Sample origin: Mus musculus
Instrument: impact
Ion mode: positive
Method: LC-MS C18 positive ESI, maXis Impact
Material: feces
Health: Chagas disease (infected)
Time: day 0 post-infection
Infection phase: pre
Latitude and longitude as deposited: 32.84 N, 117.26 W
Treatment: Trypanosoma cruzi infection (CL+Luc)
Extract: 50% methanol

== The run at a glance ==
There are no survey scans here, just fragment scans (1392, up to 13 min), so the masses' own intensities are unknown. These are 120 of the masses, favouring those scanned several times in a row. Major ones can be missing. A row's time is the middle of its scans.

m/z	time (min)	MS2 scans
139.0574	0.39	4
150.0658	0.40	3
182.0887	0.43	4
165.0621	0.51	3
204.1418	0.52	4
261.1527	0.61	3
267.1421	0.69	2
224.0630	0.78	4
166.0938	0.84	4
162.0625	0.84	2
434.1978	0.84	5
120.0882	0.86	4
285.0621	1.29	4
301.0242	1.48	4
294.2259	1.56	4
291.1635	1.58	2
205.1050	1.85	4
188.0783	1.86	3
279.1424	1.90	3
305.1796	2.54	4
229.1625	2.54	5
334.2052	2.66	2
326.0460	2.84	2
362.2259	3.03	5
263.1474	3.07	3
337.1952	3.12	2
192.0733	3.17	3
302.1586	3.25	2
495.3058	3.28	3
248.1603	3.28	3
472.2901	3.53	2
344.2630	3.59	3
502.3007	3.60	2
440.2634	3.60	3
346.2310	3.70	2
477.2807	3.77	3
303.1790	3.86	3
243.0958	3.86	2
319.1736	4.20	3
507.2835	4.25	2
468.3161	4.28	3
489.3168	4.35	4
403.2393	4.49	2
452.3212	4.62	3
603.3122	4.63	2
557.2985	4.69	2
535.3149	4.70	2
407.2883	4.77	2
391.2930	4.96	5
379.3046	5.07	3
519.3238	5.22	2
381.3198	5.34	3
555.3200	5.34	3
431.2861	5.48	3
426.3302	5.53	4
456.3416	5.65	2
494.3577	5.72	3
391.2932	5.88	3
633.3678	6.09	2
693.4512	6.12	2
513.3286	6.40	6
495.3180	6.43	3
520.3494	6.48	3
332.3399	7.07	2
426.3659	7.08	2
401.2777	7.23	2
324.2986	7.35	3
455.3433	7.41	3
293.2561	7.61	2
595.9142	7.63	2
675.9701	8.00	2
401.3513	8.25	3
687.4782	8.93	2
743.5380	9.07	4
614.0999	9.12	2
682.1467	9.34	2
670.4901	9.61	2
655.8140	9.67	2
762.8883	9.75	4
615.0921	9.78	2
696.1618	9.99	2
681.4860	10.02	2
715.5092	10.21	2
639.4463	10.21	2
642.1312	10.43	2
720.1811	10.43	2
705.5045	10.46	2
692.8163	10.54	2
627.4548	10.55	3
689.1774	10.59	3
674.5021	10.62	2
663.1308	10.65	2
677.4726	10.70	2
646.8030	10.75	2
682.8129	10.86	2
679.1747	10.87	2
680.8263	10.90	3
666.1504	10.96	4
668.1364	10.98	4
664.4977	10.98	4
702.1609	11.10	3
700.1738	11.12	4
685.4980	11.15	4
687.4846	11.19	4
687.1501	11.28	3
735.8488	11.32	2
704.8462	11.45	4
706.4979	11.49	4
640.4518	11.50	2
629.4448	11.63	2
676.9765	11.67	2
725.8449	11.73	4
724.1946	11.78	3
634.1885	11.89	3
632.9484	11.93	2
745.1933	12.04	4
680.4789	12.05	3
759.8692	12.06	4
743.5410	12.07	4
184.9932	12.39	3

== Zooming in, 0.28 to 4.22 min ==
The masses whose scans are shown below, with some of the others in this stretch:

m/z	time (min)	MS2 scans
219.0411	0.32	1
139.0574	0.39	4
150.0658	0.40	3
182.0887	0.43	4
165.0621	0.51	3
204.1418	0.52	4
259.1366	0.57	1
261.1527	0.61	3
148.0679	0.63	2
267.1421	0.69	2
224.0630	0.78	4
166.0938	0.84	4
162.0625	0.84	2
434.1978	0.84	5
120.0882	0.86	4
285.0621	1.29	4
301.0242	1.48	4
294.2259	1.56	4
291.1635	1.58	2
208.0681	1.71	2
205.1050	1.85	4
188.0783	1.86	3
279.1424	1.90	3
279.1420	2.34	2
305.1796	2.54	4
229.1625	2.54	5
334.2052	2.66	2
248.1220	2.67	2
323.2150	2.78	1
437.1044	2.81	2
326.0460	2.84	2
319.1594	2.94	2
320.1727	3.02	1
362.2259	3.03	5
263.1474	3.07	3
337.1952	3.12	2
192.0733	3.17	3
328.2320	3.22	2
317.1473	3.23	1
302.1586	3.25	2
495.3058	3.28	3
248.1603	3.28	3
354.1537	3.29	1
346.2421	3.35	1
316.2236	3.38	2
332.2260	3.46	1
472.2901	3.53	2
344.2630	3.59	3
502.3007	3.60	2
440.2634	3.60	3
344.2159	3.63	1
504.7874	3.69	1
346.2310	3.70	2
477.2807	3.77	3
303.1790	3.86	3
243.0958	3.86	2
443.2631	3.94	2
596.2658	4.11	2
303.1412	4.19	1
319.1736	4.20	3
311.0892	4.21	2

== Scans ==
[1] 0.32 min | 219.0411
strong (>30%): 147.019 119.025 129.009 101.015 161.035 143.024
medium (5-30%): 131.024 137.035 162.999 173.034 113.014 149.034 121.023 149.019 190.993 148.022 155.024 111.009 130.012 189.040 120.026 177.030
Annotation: Neutral losses: CH2O2 to 173.034. Low-mass fragments fit 111.009 C5H3O3+.

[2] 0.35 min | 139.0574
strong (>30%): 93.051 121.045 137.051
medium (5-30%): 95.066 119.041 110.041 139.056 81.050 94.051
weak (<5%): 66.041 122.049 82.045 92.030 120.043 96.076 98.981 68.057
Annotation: Neutral losses: CO2 to 95.066, CH2O2 to 93.051.

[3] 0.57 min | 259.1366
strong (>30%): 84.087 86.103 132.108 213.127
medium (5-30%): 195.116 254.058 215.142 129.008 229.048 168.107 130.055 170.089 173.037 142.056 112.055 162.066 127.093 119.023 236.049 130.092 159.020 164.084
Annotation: Neutral losses: C5H7NO3 to 130.092, C5H8O4 to 127.093.

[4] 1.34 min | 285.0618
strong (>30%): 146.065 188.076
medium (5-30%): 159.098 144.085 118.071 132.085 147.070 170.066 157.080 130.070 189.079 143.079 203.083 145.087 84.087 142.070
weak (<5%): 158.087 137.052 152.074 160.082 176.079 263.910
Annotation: Formula candidates: C10H13ClF3N2O2+ 0.48.

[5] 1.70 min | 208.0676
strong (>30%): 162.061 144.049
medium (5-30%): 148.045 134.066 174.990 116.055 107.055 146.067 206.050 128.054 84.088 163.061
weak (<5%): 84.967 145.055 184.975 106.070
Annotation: Neutral losses: CH2O2 to 162.061, C2H2O3 to 134.066.

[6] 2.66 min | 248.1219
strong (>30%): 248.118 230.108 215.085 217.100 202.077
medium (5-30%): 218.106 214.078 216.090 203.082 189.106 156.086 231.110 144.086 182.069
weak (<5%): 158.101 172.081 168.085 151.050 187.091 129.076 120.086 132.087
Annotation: Reads as metal adduct ion.

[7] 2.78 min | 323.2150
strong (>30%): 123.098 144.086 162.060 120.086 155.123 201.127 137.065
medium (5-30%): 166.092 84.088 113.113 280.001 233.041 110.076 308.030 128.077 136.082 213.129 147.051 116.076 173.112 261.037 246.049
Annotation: Not annotated.

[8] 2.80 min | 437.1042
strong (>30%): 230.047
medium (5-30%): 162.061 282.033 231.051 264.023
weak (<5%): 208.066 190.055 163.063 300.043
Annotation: Formula candidates: C19H21N2O8S+ 0.13.

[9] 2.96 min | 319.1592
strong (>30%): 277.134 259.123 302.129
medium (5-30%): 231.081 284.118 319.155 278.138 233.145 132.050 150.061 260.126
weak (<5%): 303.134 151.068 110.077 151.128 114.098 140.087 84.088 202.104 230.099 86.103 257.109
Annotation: Reads as metal adduct ion.

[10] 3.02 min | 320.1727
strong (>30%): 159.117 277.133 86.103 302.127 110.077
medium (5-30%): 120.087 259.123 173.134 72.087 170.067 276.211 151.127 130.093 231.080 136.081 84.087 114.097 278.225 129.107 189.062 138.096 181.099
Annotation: Low-mass fragments fit 173.134 C13H17+.

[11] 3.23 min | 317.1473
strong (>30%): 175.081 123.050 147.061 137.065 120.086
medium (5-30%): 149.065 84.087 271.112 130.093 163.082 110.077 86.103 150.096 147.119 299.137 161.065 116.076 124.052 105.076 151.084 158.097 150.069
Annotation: Best ion formula, uncertain: C15H22N2NaO4+. This ion alone may not settle the call.

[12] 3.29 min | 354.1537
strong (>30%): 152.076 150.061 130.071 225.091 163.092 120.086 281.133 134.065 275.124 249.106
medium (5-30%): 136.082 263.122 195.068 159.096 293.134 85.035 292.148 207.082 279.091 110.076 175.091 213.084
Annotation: No annotation.

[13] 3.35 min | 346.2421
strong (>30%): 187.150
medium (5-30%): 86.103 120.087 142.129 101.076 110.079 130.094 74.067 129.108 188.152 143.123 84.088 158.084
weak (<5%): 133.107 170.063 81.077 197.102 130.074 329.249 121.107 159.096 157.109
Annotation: Best ion formula, uncertain: C21H32NO3+. A better scan would help confirm this.
Peaks:
187.150 = C14H19+
158.084 = C7H12NO3+

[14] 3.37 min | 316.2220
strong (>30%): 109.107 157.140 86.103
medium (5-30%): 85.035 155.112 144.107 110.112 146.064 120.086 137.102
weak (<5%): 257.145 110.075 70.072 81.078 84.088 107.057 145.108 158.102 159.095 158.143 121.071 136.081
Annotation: Best ion formula, uncertain: C15H30N3O4+. A better scan would help confirm this. Some main peaks are unassigned, so the spectrum may be mixed.

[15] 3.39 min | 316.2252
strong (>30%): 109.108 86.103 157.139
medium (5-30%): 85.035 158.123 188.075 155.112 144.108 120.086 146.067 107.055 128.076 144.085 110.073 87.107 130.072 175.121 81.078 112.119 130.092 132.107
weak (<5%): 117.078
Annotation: Best ion formula, uncertain: C15H30N3O4+. A better scan would help confirm this. Some main peaks are unassigned, so the spectrum may be mixed.

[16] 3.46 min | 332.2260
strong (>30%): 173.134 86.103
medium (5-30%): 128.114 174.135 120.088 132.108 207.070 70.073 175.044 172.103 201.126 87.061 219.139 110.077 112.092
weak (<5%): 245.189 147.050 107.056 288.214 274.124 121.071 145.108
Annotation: Best ion formula, uncertain: C20H30NO3+. This spectrum alone may not be enough to confirm it.
Peaks:
245.189 = C17H25O+ (loss of C3H5NO2)
219.139 = C14H19O2+
173.134 = C13H17+

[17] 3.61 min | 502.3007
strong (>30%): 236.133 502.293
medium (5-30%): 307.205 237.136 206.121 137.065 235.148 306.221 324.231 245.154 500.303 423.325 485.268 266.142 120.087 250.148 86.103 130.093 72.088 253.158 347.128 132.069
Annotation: Formula candidates: C29H44NO4S+ 0.16.

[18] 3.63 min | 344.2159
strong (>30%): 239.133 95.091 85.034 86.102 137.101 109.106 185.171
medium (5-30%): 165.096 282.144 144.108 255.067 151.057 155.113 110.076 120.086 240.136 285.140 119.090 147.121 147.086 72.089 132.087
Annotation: Neutral losses: C3H9N to 285.140.

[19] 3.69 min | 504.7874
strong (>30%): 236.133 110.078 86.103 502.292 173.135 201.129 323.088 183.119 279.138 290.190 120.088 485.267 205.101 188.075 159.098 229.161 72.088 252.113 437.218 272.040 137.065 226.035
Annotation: Not annotated.

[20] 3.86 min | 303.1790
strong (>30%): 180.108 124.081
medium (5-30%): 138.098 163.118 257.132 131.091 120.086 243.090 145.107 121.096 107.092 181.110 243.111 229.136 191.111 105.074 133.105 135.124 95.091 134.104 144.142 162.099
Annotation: Best ion formula, uncertain: C11H23N6O4+. This spectrum alone may not be enough to confirm it.

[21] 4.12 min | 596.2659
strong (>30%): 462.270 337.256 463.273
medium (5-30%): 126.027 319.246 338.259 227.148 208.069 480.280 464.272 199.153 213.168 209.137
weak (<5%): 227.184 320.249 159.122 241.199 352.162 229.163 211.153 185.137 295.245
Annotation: Tentatively 3-Sulfocholyltaurine, CC(CCC(=O)NCCS(=O)(=O)O)C1CCC2C3C(O)CC4CC(OS(=O)(=O)O)CCC4(C)C3CC(O)C12C or a related isomer (C26H45NO10S2, [M+H]+). Class: Steroids and steroid derivatives.
Peaks:
227.184 = C14H27S+
227.148 = C13H23OS+
213.168 = C13H25S+
209.137 = C13H21S+
199.153 = C12H23S+
159.122 = C9H19S+
Candidates for C26H45NO10S2 [M+H]+, with the chance of each:
3-Sulfocholyltaurine, CC(CCC(=O)NCCS(=O)(=O)O)C1CCC2C3C(O)CC4CC(OS(=O)(=O)O)CCC4(C)C3CC(O)C12C (0.40)
CC(CCC(=O)NCCS(=O)(=O)O)C1CCC2C3C(OS(=O)(=O)O)CC4CC(O)CCC4(C)C3CC(O)C12C (0.13)
CC(CCC(=O)NCCS(=O)(=O)O)C1CCC2C3C(OS(=O)(=O)O)C(O)C4CC(O)CCC4(C)C3CCC12C (0.06)
something else (0.41)

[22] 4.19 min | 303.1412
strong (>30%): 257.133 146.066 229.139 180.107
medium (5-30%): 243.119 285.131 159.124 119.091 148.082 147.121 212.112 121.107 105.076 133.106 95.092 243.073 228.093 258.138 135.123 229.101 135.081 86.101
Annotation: Best ion formula, uncertain: C13H23N2O4S+. A better scan would help confirm this.
Peaks:
285.131 = C13H21N2O3S+ (loss of H2O)
257.133 = C12H21N2O2S+ (loss of CH2O2)
243.119 = C11H19N2O2S+ (loss of C2H4O2)
229.139 = C11H21N2OS+ (loss of C2H2O3)
229.101 = C10H17N2O2S+ (loss of C3H6O2)
212.112 = C11H18NOS+ (loss of C2H5NO3)
180.107 = C7H18NO2S+
147.121 = C8H19S+
135.081 = C9H11O+
133.106 = C7H17S+

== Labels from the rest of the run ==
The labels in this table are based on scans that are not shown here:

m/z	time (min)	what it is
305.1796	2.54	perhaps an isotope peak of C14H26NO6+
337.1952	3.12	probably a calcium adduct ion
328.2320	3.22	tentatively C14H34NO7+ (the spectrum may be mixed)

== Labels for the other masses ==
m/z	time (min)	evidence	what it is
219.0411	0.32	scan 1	not assigned
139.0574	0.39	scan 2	not assigned
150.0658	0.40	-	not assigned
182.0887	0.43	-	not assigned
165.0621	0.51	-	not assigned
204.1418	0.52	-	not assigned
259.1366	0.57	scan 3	not assigned
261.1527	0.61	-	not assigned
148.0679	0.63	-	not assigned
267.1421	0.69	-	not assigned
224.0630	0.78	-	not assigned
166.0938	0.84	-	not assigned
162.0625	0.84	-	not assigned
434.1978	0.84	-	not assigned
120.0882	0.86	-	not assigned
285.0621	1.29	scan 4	not assigned
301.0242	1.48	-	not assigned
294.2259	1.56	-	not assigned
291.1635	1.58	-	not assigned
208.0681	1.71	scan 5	not assigned
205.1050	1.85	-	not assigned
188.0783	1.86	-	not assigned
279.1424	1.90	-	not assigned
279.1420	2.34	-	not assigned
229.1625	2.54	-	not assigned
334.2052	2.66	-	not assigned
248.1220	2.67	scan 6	probably a metal adduct ion
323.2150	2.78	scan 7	not assigned
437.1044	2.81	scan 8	not assigned
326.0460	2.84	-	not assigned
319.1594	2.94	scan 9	probably a metal adduct ion
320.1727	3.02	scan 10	not assigned
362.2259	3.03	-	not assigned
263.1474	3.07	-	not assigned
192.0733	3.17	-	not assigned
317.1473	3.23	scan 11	tentatively C15H22N2NaO4+
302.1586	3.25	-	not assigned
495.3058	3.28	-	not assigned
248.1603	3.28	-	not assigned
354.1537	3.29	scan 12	not assigned
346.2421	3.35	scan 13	tentatively C21H32NO3+
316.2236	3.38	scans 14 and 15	tentatively C15H30N3O4+ (the spectrum may be mixed)
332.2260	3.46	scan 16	tentatively C20H30NO3+
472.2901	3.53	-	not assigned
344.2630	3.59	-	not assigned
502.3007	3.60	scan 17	not assigned
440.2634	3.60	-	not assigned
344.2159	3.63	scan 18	not assigned
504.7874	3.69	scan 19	not assigned
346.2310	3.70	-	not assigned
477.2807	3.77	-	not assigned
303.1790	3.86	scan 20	tentatively C11H23N6O4+
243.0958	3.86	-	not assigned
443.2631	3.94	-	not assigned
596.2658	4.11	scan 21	tentatively 3-Sulfocholyltaurine or an isomer, C26H45NO10S2 [M+H]+
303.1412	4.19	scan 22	tentatively C13H23N2O4S+
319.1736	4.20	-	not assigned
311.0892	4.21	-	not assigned